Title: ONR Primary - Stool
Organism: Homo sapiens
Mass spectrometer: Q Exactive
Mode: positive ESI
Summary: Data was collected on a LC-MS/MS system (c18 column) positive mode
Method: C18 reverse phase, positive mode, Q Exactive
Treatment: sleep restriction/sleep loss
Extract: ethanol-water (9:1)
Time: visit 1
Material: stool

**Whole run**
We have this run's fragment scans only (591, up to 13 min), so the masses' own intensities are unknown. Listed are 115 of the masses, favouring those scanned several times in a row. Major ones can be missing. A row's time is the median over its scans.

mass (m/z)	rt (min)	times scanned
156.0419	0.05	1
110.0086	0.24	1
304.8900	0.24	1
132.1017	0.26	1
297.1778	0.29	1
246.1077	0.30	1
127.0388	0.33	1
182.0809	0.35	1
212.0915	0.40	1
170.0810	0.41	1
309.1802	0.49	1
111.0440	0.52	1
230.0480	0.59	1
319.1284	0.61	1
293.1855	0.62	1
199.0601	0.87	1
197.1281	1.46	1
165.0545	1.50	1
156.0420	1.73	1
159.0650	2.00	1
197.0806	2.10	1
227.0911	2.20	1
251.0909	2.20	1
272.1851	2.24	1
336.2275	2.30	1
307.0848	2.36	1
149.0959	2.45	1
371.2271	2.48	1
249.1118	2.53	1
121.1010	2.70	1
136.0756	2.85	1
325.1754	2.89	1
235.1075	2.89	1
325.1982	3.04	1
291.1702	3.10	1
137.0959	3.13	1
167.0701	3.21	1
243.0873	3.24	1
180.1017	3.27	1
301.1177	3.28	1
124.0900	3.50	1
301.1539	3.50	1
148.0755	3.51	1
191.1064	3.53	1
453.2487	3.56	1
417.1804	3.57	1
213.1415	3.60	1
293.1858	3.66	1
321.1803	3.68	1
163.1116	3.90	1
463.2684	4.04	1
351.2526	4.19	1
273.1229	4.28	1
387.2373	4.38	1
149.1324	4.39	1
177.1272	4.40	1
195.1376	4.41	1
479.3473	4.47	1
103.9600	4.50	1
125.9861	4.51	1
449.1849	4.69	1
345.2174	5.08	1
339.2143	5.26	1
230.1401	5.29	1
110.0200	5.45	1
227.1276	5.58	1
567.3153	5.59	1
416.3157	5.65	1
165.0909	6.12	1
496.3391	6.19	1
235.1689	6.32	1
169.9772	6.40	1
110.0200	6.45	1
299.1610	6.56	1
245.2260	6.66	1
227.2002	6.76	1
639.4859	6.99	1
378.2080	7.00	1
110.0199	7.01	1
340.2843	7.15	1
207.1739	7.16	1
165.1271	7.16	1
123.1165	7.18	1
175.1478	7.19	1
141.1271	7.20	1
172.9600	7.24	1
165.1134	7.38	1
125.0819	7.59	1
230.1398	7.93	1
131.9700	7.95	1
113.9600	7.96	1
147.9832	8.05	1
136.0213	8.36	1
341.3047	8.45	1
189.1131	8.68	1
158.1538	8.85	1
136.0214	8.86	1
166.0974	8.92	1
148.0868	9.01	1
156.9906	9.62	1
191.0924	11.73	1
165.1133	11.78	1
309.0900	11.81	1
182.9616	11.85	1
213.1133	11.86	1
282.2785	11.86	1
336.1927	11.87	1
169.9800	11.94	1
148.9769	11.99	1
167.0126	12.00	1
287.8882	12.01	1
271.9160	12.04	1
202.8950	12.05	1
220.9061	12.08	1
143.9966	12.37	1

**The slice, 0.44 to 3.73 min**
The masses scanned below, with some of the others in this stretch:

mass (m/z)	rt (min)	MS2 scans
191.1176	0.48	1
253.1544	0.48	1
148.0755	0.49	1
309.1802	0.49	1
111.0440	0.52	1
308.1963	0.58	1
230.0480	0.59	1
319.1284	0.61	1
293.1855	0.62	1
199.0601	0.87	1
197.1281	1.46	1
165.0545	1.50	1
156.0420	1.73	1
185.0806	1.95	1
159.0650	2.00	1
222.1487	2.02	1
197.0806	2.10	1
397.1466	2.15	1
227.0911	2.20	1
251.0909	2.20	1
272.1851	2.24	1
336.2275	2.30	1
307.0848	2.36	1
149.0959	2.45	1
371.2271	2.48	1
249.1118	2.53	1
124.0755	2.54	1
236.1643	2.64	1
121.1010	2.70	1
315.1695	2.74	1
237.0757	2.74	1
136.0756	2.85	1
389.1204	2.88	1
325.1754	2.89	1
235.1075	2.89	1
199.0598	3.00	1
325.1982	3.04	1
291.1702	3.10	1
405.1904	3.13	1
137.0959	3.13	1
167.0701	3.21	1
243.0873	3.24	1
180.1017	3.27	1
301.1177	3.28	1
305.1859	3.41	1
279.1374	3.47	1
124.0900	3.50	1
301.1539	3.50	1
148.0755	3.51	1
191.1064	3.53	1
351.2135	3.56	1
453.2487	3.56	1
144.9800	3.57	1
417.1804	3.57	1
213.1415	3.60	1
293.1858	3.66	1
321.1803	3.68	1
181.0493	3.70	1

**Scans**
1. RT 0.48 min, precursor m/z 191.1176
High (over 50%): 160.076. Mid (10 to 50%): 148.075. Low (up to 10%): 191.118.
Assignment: Likely formula C11H14N2O ([M+H]+, ion C11H15N2O+). Likely class: Indoles and derivatives.
Chance of each structure for C11H14N2O [M+H]+: N-Methylserotonin, CNCCc1c[nH]c2ccc(O)cc12 (0.25); Norpsilocin, CNCCc1c[nH]c2cccc(O)c12 (0.07); alline, CN1CCC2(O)c3ccccc3NC12 (0.04); other (0.64)
Annotated peaks: 148.075 = C9H10NO+ (C2H5N lost); 160.076 = C10H10NO+ (CH5N lost); 191.118 = C11H15N2O+ precursor

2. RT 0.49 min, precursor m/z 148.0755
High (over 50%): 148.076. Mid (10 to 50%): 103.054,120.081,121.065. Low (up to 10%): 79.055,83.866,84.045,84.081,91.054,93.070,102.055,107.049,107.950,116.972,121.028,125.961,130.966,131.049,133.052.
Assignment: The ion is C9H10NO+. Possibly formed in the source.
Annotated peaks: 79.055 = C6H7+ (C3H3NO lost); 84.045 = C4H6NO+ (C5H4 lost); 91.054 = C7H7+ (C2H3NO lost); 93.070 = C7H9+ (C2HNO lost); 103.054 = C8H7+ (CH3NO lost); 107.049 = C7H7O+ (C2H3N lost); 120.081 = C8H10N+ (CO lost); 121.065 = C8H9O+ (HCN lost); 131.049 = C9H7O+ (NH3 lost); 133.052 = C8H7NO+•; 148.076 = C9H10NO+ precursor

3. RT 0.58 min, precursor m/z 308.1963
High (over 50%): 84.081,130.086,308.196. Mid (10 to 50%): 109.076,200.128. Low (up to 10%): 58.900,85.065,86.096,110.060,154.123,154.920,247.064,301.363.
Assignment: Tentative composition C16H26N3O3+. Likely class: Carboxylic acids and derivatives.
Annotated peaks: 84.081 = C5H10N+; 85.065 = C5H9O+; 86.096 = C5H12N+; 109.076 = C6H9N2+; 110.060 = C6H8NO+; 130.086 = C6H12NO2+; 154.123 = C9H16NO+; 200.128 = C10H18NO3+; 308.196 = C16H26N3O3+ precursor

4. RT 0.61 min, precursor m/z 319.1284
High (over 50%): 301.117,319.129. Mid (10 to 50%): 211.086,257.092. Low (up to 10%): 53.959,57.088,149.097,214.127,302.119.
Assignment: Tentative composition C16H19N2O5+.
Chance of each structure for C16H18N2O5 [M+H]+: OCc1cc2c([nH]c3ccccc32)c(C(O)C(O)C(O)CO)n1 (0.06); 1-(1H-perimidin-2-yl)pentane-1,2,3,4,5-pentol, OCC(O)C(O)C(O)C(O)C1=Nc2cccc3cccc(c23)N1 (0.05); other (0.89)
Annotated peaks: 211.086 = C13H11N2O+; 257.092 = C14H13N2O3+ (C2H6O2 lost); 301.117 = C16H17N2O4+ (H2O lost); 319.129 = C16H19N2O5+ precursor

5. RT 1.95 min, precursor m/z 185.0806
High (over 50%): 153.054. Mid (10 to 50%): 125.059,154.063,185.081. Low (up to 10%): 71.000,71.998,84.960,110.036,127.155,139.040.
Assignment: Likely formula C9H12O4 ([M+H]+, ion C9H13O4+).
Chance of each structure for C9H12O4 [M+H]+: 3,4,5-Trimethoxyphenol, COc1cc(O)cc(OC)c1OC (0.27); 2,4,5-trimethoxyphenol, COc1cc(OC)c(OC)cc1O (0.14); 2,4,6-Trimethoxyphenol, COc1cc(OC)c(O)c(OC)c1 (0.03); other (0.56)
Annotated peaks: 125.059 = C7H9O2+ (C2H4O2 lost); 153.054 = C8H9O3+ (CH4O lost); 154.063 = C8H10O3+•; 185.081 = C9H13O4+ precursor

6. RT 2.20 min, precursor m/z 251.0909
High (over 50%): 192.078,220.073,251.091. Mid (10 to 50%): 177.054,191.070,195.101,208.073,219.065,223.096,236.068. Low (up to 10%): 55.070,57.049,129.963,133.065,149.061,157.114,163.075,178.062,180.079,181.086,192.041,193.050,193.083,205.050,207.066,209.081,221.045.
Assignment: The ion is C13H15O5+.
Annotated peaks: 163.075 = C10H11O2+ (C3H4O3 lost); 177.054 = C10H9O3+ (C3H6O2 lost); 181.086 = C10H13O3+ (C3H2O2 lost); 191.070 = C11H11O3+ (C2H4O2 lost); 192.078 = C11H12O3+•; 193.050 = C10H9O4+ (C3H6O lost); 195.101 = C11H15O3+ (C2O2 lost); 208.073 = C11H12O4+•; 209.081 = C11H13O4+ (C2H2O lost); 219.065 = C12H11O4+ (CH4O lost); 220.073 = C12H12O4+•; 221.045 = C11H9O5+ (C2H6 lost); 223.096 = C12H15O4+ (CO lost); 236.068 = C12H12O5+•; 251.091 = C13H15O5+ precursor

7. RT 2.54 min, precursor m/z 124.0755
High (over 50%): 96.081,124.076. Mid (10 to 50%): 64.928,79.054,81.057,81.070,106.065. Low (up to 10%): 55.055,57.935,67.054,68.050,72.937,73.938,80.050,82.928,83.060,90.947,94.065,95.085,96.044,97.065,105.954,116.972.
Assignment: The ion is C7H10NO+.
Annotated peaks: 55.055 = C4H7+ (C3H3NO lost); 67.054 = C5H7+ (C2H3NO lost); 68.050 = C4H6N+ (C3H4O lost); 79.054 = C6H7+ (CH3NO lost); 80.050 = C5H6N+ (C2H4O lost); 81.070 = C6H9+ (HNCO lost); 94.065 = C6H8N+ (CH2O lost); 96.081 = C6H10N+ (CO lost); 97.065 = C6H9O+ (HCN lost); 106.065 = C7H8N+ (H2O lost); 124.076 = C7H10NO+ precursor

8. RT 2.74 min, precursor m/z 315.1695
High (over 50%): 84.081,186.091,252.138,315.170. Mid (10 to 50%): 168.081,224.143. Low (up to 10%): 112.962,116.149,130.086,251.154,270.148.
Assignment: The ion is C18H23N2O3+.
Annotated peaks: 84.081 = C5H10N+; 130.086 = C6H12NO2+; 168.081 = C12H10N+; 186.091 = C12H12NO+; 224.143 = C16H18N+ (C2H5NO3 lost); 251.154 = C17H19N2+ (CH2O2 + H2O lost); 252.138 = C17H18NO+ (CH5NO2 lost); 270.148 = C17H20NO2+ (CH3NO lost); 315.170 = C18H23N2O3+ precursor

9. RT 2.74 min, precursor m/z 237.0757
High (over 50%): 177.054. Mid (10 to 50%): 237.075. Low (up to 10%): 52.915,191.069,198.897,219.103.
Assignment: The ion is C12H13O5+.
Chance of each structure for C12H12O5 [M+H]+: COc1c(O)c(CCC(=O)O)cc2ccoc12 (0.07); COc1c(O)cc2ccoc(CCC(=O)O)c1-2 (0.05); methyl (Z)-4-hydroxy-4-(4-methoxyphenyl)-2-oxobut-3-enoate, COC(=O)C(=O)C=C(O)c1ccc(OC)cc1 (0.04); other (0.84)
Annotated peaks: 177.054 = C10H9O3+ (C2H4O2 lost); 237.075 = C12H13O5+ precursor

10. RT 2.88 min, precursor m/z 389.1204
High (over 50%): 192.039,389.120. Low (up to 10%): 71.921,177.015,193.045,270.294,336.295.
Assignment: Likely formula C18H22O8 ([M+Na]+, ion C18H22NaO8+).
Chance of each structure for C18H22O8 [M+Na]+: COc1cc(C(O)C(CO)Oc2c(OC)cc(O)cc2OC)ccc1O (0.15); COc1cc(C(O)COc2c(OC)cc(O)cc2OC)cc(OC)c1O (in silico) (0.03); other (0.82)
Annotated peaks: 177.015 = C7H6NaO4+; 192.039 = C8H9NaO4+•; 389.120 = C18H22NaO8+ precursor

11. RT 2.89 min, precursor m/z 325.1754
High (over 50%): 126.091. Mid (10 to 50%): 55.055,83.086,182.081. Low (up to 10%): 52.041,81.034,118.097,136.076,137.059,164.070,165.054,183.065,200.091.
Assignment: Tentative composition C16H25N2O5+.
Annotated peaks: 55.055 = C4H7+; 83.086 = C6H11+; 126.091 = C7H12NO+; 136.076 = C8H10NO+; 164.070 = C9H10NO2+; 165.054 = C9H9O3+; 182.081 = C9H12NO3+; 183.065 = C9H11O4+

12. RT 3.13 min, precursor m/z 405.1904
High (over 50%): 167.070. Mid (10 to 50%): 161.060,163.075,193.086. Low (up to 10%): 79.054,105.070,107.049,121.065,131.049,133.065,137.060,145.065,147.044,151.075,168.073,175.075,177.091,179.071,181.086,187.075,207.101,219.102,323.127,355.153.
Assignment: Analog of Hexahydrocurcumin (COc1cc(CCC(=O)CC(O)CCc2ccc(O)c(OC)c2)ccc1O); mass difference +30.0106, +CH2O. That gives C22H28O7 ([M+H]+). Treat the relationship as a lead only.
Annotated peaks: 131.049 = C9H7O+; 137.060 = C8H9O2+; 145.065 = C10H9O+; 161.060 = C10H9O2+; 163.075 = C10H11O2+; 167.070 = C9H11O3+; 175.075 = C11H11O2+; 177.091 = C11H13O2+; 179.071 = C10H11O3+; 193.086 = C11H13O3+; 207.101 = C12H15O3+

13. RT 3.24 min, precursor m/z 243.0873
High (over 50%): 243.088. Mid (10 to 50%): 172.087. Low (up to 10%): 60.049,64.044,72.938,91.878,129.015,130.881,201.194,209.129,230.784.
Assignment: Tentatively lumichrome, Cc1cc2nc3[nH]c(=O)[nH]c(=O)c3nc2cc1C (C12H10N4O2, [M+H]+).

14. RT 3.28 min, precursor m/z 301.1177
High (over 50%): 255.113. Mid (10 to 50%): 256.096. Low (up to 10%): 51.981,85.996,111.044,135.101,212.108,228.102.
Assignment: Likely formula C16H16N2O4 ([M+H]+, ion C16H17N2O4+).
Annotated peaks: 111.044 = C6H7O2+; 228.102 = C14H14NO2+ (C2H3NO2 lost); 255.113 = C15H15N2O2+ (CH2O2 lost); 256.096 = C15H14NO3+ (CH3NO lost)

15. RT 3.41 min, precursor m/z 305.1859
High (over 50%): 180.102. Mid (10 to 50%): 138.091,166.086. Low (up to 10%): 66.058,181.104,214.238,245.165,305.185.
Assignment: The ion is C17H25N2O3+.
Annotated peaks: 138.091 = C8H12NO+; 166.086 = C9H12NO2+; 180.102 = C10H14NO2+; 245.165 = C15H21N2O+ (C2H4O2 lost); 305.185 = C17H25N2O3+ precursor

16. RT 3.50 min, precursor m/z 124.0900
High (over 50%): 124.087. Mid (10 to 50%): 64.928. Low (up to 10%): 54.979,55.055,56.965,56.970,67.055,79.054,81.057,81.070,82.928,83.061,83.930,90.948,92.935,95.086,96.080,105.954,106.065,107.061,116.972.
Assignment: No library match. No confident formula. Fragments with one fitting formula: 95.086 C7H11+, 81.070 C6H9+, 79.054 C6H7+.

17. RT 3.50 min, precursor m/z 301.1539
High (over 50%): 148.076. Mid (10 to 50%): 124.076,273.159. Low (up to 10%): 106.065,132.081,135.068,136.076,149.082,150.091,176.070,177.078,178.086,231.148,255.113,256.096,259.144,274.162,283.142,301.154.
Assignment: The ion is C17H21N2O3+.
Annotated peaks: 124.076 = C7H10NO+; 148.076 = C9H10NO+; 259.144 = C15H19N2O2+ (C2H2O lost); 273.159 = C16H21N2O2+ (CO lost); 301.154 = C17H21N2O3+ precursor

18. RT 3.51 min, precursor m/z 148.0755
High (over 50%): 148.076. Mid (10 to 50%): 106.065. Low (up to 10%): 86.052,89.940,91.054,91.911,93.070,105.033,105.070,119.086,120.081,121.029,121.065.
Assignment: The ion is C9H10NO+.
Annotated peaks: 91.054 = C7H7+ (C2H3NO lost); 93.070 = C7H9+ (C2HNO lost); 105.033 = C7H5O+ (C2H5N lost); 105.070 = C8H9+ (HNCO lost); 106.065 = C7H8N+ (C2H2O lost); 120.081 = C8H10N+ (CO lost); 121.065 = C8H9O+ (HCN lost); 148.076 = C9H10NO+ precursor

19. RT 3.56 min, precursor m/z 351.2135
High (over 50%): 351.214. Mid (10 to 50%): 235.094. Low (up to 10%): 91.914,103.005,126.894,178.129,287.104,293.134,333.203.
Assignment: Likely formula C18H32O5 ([M+Na]+, ion C18H32NaO5+). This scan alone may not settle the call.
Annotated peaks: 235.094 = C11H16NaO4+; 333.203 = C18H30NaO4+ (H2O lost); 351.214 = C18H32NaO5+ precursor

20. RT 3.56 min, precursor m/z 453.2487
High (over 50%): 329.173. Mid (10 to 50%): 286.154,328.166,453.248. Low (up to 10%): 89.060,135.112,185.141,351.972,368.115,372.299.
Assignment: The ion is C25H33N4O4+. This scan alone may not settle the call.
Annotated peaks: 135.112 = C5H15N2O2+; 286.154 = C16H20N3O2+; 328.166 = C20H24O4+•; 329.173 = C18H23N3O3+•; 453.248 = C25H33N4O4+ precursor

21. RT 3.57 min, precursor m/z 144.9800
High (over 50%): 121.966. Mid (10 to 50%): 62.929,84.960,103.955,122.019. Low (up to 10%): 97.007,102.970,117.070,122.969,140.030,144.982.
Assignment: Reads as inorganic or metal-containing ion.

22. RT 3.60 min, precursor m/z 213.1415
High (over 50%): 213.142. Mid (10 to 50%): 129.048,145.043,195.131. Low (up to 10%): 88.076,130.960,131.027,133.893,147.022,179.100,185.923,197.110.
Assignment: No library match. No confident formula. Neutral losses: H2O to 195.131.

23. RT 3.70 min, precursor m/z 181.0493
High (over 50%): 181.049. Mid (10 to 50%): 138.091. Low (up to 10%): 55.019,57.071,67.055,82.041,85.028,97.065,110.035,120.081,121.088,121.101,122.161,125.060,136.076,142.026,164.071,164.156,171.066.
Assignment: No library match. No confident formula. Fragments with one fitting formula: 97.065 C6H9O+, 85.028 C4H5O2+, 67.055 C5H7+.

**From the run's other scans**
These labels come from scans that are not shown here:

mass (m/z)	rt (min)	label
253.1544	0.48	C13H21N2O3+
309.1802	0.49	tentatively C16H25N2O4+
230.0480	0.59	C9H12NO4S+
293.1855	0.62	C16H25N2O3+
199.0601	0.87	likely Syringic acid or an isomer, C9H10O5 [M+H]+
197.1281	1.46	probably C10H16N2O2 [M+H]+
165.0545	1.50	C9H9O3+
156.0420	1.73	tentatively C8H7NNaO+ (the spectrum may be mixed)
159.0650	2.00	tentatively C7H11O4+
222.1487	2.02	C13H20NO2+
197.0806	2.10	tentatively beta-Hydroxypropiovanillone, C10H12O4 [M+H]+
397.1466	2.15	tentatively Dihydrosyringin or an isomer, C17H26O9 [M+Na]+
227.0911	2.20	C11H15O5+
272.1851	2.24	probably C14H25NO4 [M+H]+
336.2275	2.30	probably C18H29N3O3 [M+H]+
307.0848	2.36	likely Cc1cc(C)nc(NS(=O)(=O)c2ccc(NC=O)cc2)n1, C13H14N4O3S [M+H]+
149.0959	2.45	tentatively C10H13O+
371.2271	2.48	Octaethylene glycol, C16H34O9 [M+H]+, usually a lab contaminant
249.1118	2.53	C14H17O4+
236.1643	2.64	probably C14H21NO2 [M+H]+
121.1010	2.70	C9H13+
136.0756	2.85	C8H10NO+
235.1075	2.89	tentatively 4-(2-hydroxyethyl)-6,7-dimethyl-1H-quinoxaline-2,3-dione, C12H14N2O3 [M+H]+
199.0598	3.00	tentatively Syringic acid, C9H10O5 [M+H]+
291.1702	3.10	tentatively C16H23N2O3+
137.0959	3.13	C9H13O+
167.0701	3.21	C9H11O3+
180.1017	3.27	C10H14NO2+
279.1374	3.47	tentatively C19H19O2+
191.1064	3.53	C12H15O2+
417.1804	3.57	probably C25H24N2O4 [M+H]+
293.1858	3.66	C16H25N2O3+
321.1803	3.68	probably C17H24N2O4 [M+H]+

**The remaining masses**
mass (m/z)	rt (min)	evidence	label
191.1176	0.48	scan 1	probably C11H14N2O [M+H]+
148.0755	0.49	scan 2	C9H10NO+
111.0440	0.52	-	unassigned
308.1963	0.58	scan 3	tentatively C16H26N3O3+
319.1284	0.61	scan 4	tentatively C16H19N2O5+
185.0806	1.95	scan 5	probably C9H12O4 [M+H]+
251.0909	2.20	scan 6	C13H15O5+
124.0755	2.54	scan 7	C7H10NO+
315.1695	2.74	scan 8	C18H23N2O3+
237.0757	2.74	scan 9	C12H13O5+
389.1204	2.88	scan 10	probably C18H22O8 [M+Na]+
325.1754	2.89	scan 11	tentatively C16H25N2O5+
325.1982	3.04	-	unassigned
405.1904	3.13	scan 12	probably C22H28O7 [M+H]+
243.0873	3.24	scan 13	tentatively lumichrome, C12H10N4O2 [M+H]+
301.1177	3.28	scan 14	probably C16H16N2O4 [M+H]+
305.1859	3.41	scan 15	C17H25N2O3+
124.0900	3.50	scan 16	unassigned
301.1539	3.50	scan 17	C17H21N2O3+
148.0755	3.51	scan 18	C9H10NO+
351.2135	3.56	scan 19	probably C18H32O5 [M+Na]+
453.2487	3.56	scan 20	probably C25H33N4O4+
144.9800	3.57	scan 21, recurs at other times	probably an inorganic or metal-containing ion (perhaps background, or a peak's tail)
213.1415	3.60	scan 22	unassigned
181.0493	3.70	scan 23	unassigned